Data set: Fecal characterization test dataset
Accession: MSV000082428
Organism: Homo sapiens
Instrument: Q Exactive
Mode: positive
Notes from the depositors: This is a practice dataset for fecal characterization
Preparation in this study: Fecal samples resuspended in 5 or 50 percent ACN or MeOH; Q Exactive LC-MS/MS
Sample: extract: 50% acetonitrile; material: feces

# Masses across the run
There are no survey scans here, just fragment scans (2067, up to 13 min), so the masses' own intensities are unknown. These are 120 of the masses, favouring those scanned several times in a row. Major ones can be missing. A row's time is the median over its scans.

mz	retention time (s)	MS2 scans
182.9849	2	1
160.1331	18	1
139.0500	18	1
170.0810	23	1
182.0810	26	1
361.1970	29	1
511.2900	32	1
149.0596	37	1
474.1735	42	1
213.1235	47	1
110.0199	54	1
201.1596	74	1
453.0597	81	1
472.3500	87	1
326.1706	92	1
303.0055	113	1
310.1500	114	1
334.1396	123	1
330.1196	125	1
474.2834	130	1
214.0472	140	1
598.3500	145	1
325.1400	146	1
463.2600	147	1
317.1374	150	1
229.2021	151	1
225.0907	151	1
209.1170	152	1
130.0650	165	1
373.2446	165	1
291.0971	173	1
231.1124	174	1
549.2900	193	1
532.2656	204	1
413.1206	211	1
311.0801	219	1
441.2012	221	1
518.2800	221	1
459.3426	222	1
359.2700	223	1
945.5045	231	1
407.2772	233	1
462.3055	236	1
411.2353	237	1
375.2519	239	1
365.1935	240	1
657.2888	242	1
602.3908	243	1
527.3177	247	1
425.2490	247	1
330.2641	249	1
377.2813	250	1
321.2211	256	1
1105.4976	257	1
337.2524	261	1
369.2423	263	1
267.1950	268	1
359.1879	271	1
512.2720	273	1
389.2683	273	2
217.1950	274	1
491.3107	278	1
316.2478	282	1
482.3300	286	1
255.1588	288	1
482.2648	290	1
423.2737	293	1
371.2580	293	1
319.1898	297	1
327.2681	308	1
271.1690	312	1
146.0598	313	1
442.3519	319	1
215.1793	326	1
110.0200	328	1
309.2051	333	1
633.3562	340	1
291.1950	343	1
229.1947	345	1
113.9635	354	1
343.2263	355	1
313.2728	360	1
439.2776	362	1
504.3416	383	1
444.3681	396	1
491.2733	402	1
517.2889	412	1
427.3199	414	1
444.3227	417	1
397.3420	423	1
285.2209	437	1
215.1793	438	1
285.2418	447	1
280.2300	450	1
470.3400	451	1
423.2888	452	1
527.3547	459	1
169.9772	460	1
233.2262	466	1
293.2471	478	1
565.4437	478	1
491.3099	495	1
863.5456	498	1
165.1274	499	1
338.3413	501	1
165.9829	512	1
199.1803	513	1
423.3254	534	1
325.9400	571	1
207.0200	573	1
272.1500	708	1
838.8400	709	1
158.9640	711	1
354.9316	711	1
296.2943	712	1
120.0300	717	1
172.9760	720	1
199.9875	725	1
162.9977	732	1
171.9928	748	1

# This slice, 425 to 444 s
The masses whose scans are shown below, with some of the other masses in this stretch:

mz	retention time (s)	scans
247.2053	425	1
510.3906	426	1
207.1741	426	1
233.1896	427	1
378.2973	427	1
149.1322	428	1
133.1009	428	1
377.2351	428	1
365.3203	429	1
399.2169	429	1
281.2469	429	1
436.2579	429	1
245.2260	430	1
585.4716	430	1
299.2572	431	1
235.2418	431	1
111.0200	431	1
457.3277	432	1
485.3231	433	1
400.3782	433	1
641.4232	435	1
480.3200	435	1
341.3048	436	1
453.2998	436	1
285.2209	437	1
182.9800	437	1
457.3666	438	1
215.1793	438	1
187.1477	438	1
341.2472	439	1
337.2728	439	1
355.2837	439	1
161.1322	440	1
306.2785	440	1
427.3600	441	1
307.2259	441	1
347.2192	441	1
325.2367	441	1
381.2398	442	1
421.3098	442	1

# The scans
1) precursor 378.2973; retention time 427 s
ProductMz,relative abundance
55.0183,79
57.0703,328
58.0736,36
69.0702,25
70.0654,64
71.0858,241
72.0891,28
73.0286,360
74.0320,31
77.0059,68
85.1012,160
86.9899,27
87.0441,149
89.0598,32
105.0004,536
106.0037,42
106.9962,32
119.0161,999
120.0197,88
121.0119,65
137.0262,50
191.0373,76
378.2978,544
Low-mass fragments fit 87.0441 C4H7O2+, 85.1012 C6H13+, 73.0286 C3H5O2+, 71.0858 C5H11+, 70.0654 C4H8N+, 57.0703 C4H9+, 55.0183 C3H3O+.

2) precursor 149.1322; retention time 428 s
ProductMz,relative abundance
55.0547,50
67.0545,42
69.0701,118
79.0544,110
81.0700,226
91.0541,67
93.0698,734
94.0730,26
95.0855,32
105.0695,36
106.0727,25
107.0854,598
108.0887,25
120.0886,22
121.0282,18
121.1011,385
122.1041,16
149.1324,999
The ion is C11H17+. (p = 1.00).
Annotated peaks: 149.1324: C11H17+ (precursor); 121.1011: C9H13+ (C2H4 lost); 107.0854: C8H11+ (C3H6 lost); 105.0695: C8H9+ (C3H8 lost); 95.0855: C7H11+ (C4H6 lost); 93.0698: C7H9+ (C4H8 lost); 91.0541: C7H7+ (C4H10 lost); 81.0700: C6H9+ (C5H8 lost); 79.0544: C6H7+ (C5H10 lost); 69.0701: C5H9+ (C6H8 lost); 67.0545: C5H7+ (C6H10 lost); 55.0547: C4H7+ (C7H10 lost)

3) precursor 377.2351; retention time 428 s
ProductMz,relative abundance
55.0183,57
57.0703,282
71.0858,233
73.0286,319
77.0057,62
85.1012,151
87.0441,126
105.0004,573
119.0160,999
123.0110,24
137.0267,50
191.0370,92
Ion C19H37O5S+, likely [M+H]+ of C19H36O5S; structure open. (p = 0.89).
Annotated peaks: 191.0370: C7H11O4S+ (C12H26O lost); 137.0267: C4H9O3S+; 119.0160: C4H7O2S+; 105.0004: C3H5O2S+; 87.0441: C4H7O2+; 85.1012: C6H13+; 77.0057: C2H5OS+; 73.0286: C3H5O2+; 71.0858: C5H11+; 57.0703: C4H9+; 55.0183: C3H3O+

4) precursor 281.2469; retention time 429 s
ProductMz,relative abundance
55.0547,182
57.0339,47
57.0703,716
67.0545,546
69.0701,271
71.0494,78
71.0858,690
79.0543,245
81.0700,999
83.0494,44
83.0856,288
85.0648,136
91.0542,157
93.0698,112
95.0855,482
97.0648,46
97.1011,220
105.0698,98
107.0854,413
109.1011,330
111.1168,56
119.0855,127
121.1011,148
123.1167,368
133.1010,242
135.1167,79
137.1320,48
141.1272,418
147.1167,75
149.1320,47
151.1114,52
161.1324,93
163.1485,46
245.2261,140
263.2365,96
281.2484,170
The ion is C18H33O2+. (p = 1.00).
Annotated peaks: 281.2484: C18H33O2+ (precursor); 263.2365: C18H31O+ (H2O lost); 245.2261: C18H29+ (2 H2O lost); 163.1485: C12H19+ (C6H14O2 lost); 151.1114: C10H15O+ (C8H18O lost); 149.1320: C11H17+ (C7H16O2 lost); 147.1167: C11H15+; 141.1272: C9H17O+ (C9H16O lost); 137.1320: C10H17+ (C8H16O2 lost); 135.1167: C10H15+ (C8H18O2 lost); 133.1010: C10H13+; 123.1167: C9H15+ (C9H18O2 lost); 121.1011: C9H13+ (C9H20O2 lost); 119.0855: C9H11+; 111.1168: C8H15+ (C10H18O2 lost); 109.1011: C8H13+ (C10H20O2 lost); 107.0854: C8H11+ (C10H22O2 lost); 105.0698: C8H9+; 97.1011: C7H13+ (C11H20O2 lost); 97.0648: C6H9O+ (C12H24O lost); 95.0855: C7H11+ (C11H22O2 lost); 93.0698: C7H9+ (C11H24O2 lost); 91.0542: C7H7+; 85.0648: C5H9O+ (C13H24O lost); 83.0856: C6H11+ (C12H22O2 lost); 83.0494: C5H7O+ (C13H26O lost); 81.0700: C6H9+; 79.0543: C6H7+; 71.0858: C5H11+; 71.0494: C4H7O+; 69.0701: C5H9+; 67.0545: C5H7+; 57.0703: C4H9+; 57.0339: C3H5O+; 55.0547: C4H7+

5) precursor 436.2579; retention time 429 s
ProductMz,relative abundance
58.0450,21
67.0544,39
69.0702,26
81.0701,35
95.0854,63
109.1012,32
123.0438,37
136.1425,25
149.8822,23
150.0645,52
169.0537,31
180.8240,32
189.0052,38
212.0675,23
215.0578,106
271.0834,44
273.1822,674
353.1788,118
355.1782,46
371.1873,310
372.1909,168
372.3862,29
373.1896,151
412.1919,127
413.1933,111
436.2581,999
Low-mass fragments fit 123.0438 C7H7O2+, 95.0854 C7H11+, 81.0701 C6H9+, 67.0544 C5H7+.

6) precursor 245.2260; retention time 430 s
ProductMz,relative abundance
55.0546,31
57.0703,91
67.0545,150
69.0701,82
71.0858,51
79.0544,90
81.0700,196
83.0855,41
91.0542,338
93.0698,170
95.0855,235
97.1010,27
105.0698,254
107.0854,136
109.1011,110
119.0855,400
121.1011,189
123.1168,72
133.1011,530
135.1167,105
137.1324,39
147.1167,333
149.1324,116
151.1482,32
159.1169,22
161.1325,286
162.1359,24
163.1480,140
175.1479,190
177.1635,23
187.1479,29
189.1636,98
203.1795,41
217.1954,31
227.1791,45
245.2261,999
The ion is C18H29+. (p = 1.00).
Annotated peaks: 245.2261: C18H29+ (precursor); 217.1954: C16H25+ (C2H4 lost); 203.1795: C15H23+ (C3H6 lost); 189.1636: C14H21+ (C4H8 lost); 187.1479: C14H19+ (C4H10 lost); 177.1635: C13H21+ (C5H8 lost); 175.1479: C13H19+ (C5H10 lost); 163.1480: C12H19+ (C6H10 lost); 161.1325: C12H17+ (C6H12 lost); 159.1169: C12H15+ (C6H14 lost); 151.1482: C11H19+ (C7H10 lost); 149.1324: C11H17+ (C7H12 lost); 147.1167: C11H15+ (C7H14 lost); 137.1324: C10H17+ (C8H12 lost); 135.1167: C10H15+ (C8H14 lost); 133.1011: C10H13+ (C8H16 lost); 123.1168: C9H15+ (C9H14 lost); 121.1011: C9H13+ (C9H16 lost); 119.0855: C9H11+ (C9H18 lost); 109.1011: C8H13+ (C10H16 lost); 107.0854: C8H11+ (C10H18 lost); 105.0698: C8H9+ (C10H20 lost); 97.1010: C7H13+ (C11H16 lost); 95.0855: C7H11+ (C11H18 lost); 93.0698: C7H9+ (C11H20 lost); 91.0542: C7H7+ (C11H22 lost); 83.0855: C6H11+ (C12H18 lost); 81.0700: C6H9+ (C12H20 lost); 79.0544: C6H7+ (C12H22 lost); 71.0858: C5H11+ (C13H18 lost); 69.0701: C5H9+ (C13H20 lost); 67.0545: C5H7+ (C13H22 lost); 57.0703: C4H9+ (C14H20 lost); 55.0546: C4H7+ (C14H22 lost)

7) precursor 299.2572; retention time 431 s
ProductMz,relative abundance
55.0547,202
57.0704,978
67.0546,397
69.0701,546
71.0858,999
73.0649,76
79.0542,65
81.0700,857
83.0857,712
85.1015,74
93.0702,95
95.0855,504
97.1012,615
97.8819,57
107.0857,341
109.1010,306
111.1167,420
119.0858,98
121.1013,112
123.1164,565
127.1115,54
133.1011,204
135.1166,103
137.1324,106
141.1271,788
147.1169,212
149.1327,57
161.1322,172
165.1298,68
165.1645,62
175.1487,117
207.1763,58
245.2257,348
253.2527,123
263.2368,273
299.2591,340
Ion C18H35O3+, likely [M+H]+ of C18H34O3; structure open. (p = 0.83). Class: Fatty Acyls.
Possible structures for C18H34O3 [M+H]+ (probability): 9-Oxooctadecanoic acid, CCCCCCCCCC(=O)CCCCCCCC(=O)O, p=46%; 10-Oxooctadecanoic acid, CCCCCCCCC(=O)CCCCCCCCC(=O)O, p=5%; FA 18:1+1O, CCCCCCCCC1OC1CCCCCCCC(=O)O, p=4%; something else, p=45%
Annotated peaks: 299.2591: C18H35O3+ (precursor); 263.2368: C18H31O+ (2 H2O lost); 253.2527: C17H33O+ (CH2O2 lost); 245.2257: C18H29+ (3 H2O lost); 165.1645: C12H21+ (C6H14O3 lost); 161.1322: C12H17+; 149.1327: C11H17+; 147.1169: C11H15+; 141.1271: C9H17O+ (C9H18O2 lost); 137.1324: C10H17+ (C8H18O3 lost); 135.1166: C10H15+; 133.1011: C10H13+; 127.1115: C8H15O+ (C10H20O2 lost); 123.1164: C9H15+ (C9H20O3 lost); 121.1013: C9H13+; 119.0858: C9H11+; 111.1167: C8H15+ (C10H20O3 lost); 109.1010: C8H13+ (C10H22O3 lost); 107.0857: C8H11+; 97.1012: C7H13+; 95.0855: C7H11+; 93.0702: C7H9+; 85.1015: C6H13+; 83.0857: C6H11+; 81.0700: C6H9+; 79.0542: C6H7+; 73.0649: C4H9O+; 71.0858: C5H11+; 69.0701: C5H9+; 67.0546: C5H7+; 57.0704: C4H9+; 55.0547: C4H7+

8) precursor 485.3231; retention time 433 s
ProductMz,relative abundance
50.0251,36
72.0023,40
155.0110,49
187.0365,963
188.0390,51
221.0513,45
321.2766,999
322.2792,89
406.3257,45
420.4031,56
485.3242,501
Best ion formula, uncertain: C28H46NaO5+. (p = 0.63).
Annotated peaks: 485.3242: C28H46NaO5+ (precursor); 321.2766: C19H38NaO2+ (C9H8O3 lost); 187.0365: C9H8NaO3+

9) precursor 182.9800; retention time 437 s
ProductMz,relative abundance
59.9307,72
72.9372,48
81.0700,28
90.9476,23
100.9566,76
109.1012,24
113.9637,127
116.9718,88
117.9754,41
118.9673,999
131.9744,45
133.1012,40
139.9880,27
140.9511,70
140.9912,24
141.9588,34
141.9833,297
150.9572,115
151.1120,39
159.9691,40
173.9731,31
Reads as inorganic or metal-containing ion. (p = 0.80)

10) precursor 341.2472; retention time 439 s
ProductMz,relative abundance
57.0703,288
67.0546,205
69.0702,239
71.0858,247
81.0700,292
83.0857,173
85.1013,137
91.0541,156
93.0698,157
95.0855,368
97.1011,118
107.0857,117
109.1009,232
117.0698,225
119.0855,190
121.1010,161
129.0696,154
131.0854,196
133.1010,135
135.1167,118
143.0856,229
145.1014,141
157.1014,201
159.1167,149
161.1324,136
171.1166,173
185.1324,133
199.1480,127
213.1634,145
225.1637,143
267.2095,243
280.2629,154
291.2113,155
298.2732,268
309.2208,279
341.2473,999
The ion is C23H33O2+. (p = 0.99).
Annotated peaks: 341.2473: C23H33O2+ (precursor); 309.2208: C22H29O+ (CH4O lost); 291.2113: C22H27+; 225.1637: C17H21+ (C6H12O2 lost); 213.1634: C16H21+ (C7H12O2 lost); 199.1480: C15H19+ (C8H14O2 lost); 185.1324: C14H17+ (C9H16O2 lost); 171.1166: C13H15+ (C10H18O2 lost); 161.1324: C12H17+ (C11H16O2 lost); 159.1167: C12H15+ (C11H18O2 lost); 157.1014: C12H13+ (C11H20O2 lost); 145.1014: C11H13+ (C12H20O2 lost); 143.0856: C11H11+ (C12H22O2 lost); 135.1167: C10H15+; 133.1010: C10H13+; 131.0854: C10H11+; 129.0696: C10H9+; 121.1010: C9H13+; 119.0855: C9H11+; 117.0698: C9H9+; 109.1009: C8H13+; 107.0857: C8H11+; 97.1011: C7H13+; 95.0855: C7H11+; 93.0698: C7H9+; 91.0541: C7H7+; 85.1013: C6H13+; 83.0857: C6H11+; 81.0700: C6H9+; 71.0858: C5H11+; 69.0702: C5H9+; 67.0546: C5H7+; 57.0703: C4H9+

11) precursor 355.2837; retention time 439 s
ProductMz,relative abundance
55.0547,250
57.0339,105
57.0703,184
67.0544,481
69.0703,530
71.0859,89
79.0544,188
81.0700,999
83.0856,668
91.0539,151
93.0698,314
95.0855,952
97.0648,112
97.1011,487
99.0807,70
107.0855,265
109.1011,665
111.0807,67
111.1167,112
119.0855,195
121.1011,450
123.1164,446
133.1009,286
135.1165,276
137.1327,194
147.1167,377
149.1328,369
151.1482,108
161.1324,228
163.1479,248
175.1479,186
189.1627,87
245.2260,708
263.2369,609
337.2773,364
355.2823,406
Ion C21H39O4+, likely [M+H]+ of C21H38O4; structure open. (p = 0.97).
Annotated peaks: 355.2823: C21H39O4+ (precursor); 263.2369: C18H31O+ (C3H8O3 lost); 245.2260: C18H29+; 175.1479: C13H19+; 163.1479: C12H19+ (C9H20O4 lost); 161.1324: C12H17+; 151.1482: C11H19+; 149.1328: C11H17+; 147.1167: C11H15+; 137.1327: C10H17+; 135.1165: C10H15+; 133.1009: C10H13+; 123.1164: C9H15+; 121.1011: C9H13+; 119.0855: C9H11+; 111.1167: C8H15+; 111.0807: C7H11O+; 109.1011: C8H13+; 107.0855: C8H11+; 99.0807: C6H11O+; 97.1011: C7H13+; 97.0648: C6H9O+; 95.0855: C7H11+; 93.0698: C7H9+; 91.0539: C7H7+; 83.0856: C6H11+; 81.0700: C6H9+; 79.0544: C6H7+; 71.0859: C5H11+; 69.0703: C5H9+; 67.0544: C5H7+; 57.0703: C4H9+; 57.0339: C3H5O+; 55.0547: C4H7+

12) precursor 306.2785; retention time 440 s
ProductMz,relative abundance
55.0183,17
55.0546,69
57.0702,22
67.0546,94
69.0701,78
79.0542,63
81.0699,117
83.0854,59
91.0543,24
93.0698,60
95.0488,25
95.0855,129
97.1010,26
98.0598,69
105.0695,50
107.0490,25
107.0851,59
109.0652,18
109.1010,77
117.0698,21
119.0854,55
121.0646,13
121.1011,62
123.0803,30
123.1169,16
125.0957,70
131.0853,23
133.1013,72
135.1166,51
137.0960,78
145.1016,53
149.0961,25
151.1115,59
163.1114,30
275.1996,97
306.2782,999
Best ion formula, uncertain: C20H36NO+. (p = 0.80).
Annotated peaks: 306.2782: C20H36NO+ (precursor); 163.1114: C11H15O+ (C9H21N lost); 151.1115: C10H15O+ (C10H21N lost); 149.0961: C10H13O+ (C10H23N lost); 145.1016: C11H13+; 137.0960: C9H13O+ (C11H23N lost); 135.1166: C10H15+ (C10H21NO lost); 133.1013: C10H13+ (C10H23NO lost); 131.0853: C10H11+; 125.0957: C8H13O+ (C12H23N lost); 123.1169: C9H15+ (C11H21NO lost); 123.0803: C8H11O+ (C12H25N lost); 121.1011: C9H13+ (C11H23NO lost); 121.0646: C8H9O+ (C12H27N lost); 119.0854: C9H11+ (C11H25NO lost); 117.0698: C9H9+; 109.1010: C8H13+ (C12H23NO lost); 109.0652: C7H9O+ (C13H27N lost); 107.0851: C8H11+ (C12H25NO lost); 107.0490: C7H7O+ (C13H29N lost); 105.0695: C8H9+; 98.0598: C5H8NO+; 97.1010: C7H13+; 95.0855: C7H11+; 95.0488: C6H7O+; 93.0698: C7H9+; 91.0543: C7H7+; 83.0854: C6H11+; 81.0699: C6H9+; 79.0542: C6H7+; 69.0701: C5H9+; 67.0546: C5H7+; 57.0702: C4H9+; 55.0546: C4H7+; 55.0183: C3H3O+

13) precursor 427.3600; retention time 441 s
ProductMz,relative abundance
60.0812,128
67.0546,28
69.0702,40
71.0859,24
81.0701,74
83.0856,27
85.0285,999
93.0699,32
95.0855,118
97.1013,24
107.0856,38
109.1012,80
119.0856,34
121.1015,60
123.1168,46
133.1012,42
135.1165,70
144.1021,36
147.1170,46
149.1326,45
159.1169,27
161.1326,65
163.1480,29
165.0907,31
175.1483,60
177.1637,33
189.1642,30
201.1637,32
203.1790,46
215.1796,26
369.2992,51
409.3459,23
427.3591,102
Low-mass fragments fit 161.1326 C12H17+, 135.1165 C10H15+, 121.1015 C9H13+, 109.1012 C8H13+, 95.0855 C7H11+, 85.0285 C4H5O2+, 81.0701 C6H9+, 60.0812 C3H10N+.

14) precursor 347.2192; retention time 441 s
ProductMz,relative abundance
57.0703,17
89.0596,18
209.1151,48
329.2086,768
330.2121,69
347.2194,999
Ion C19H32NaO4+, likely [M+Na]+ of C19H32O4; structure open. (p = 0.81).
Annotated peaks: 347.2194: C19H32NaO4+ (precursor); 329.2086: C19H30NaO3+ (H2O lost); 209.1151: C10H18NaO3+ (C9H14O lost)

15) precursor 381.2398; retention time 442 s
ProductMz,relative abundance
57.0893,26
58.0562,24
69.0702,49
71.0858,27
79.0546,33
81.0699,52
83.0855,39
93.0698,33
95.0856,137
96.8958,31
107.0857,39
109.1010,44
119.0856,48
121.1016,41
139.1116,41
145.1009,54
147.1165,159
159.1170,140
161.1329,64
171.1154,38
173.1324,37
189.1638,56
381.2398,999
Best ion formula, uncertain: C23H34NaO3+. (p = 0.54).
Annotated peaks: 381.2398: C23H34NaO3+ (precursor); 189.1638: C14H21+ (C9H13NaO3 lost); 173.1324: C13H17+; 161.1329: C12H17+; 159.1170: C12H15+; 147.1165: C11H15+; 145.1009: C11H13+; 139.1116: C9H15O+; 121.1016: C9H13+; 119.0856: C9H11+; 109.1010: C8H13+; 107.0857: C8H11+; 95.0856: C7H11+; 93.0698: C7H9+; 83.0855: C6H11+; 81.0699: C6H9+; 79.0546: C6H7+; 71.0858: C5H11+; 69.0702: C5H9+

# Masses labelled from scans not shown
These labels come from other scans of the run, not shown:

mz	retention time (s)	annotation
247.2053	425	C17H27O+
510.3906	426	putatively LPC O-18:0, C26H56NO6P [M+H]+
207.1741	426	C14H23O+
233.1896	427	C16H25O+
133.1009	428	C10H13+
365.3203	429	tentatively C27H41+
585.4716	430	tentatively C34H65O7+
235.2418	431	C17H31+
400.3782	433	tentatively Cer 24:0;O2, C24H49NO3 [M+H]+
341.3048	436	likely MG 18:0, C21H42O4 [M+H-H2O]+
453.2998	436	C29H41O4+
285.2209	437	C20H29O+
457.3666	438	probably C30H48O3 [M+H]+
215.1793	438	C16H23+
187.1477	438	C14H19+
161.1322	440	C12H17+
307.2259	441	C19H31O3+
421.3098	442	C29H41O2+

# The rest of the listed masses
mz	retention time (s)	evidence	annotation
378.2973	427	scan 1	not assigned
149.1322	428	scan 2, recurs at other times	C11H17+ (perhaps background, or a peak's tail)
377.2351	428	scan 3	probably C19H36O5S [M+H]+
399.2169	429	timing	probably [M+Na]+ of the molecule that gives 377.2351 (C19H36O5S)
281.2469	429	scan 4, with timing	probably [M+H-H2O]+ of the molecule that gives 299.2572 (C18H34O3)
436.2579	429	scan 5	not assigned
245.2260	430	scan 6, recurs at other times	C18H29+ (perhaps background, or a peak's tail)
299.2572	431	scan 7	probably C18H34O3 [M+H]+
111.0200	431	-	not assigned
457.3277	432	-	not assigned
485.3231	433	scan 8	tentatively C28H46NaO5+
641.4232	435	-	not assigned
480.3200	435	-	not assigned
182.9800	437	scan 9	probably an inorganic or metal-containing ion
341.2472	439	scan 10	C23H33O2+
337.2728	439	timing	probably [M+H-H2O]+ of the molecule that gives 355.2837 (C21H38O4)
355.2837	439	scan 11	probably C21H38O4 [M+H]+
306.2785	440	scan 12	tentatively C20H36NO+
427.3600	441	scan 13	not assigned
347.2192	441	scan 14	probably C19H32O4 [M+Na]+
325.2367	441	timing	probably [M+H]+ of the molecule that gives 347.2192 (C19H32O4)
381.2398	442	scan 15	tentatively C23H34NaO3+

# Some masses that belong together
- At 428 s, 2 masses probably come from one molecule, C19H36O5S: 377.2351 [M+H]+ and 399.2169 [M+Na]+.
- At 431 s, 2 masses probably come from one molecule, C18H34O3: 299.2572 [M+H]+ and 281.2469 [M+H-H2O]+.
- At 439 s, 2 masses probably come from one molecule, C21H38O4: 355.2837 [M+H]+ and 337.2728 [M+H-H2O]+.
- At 441 s, 2 masses probably come from one molecule, C19H32O4: 347.2192 [M+Na]+ and 325.2367 [M+H]+.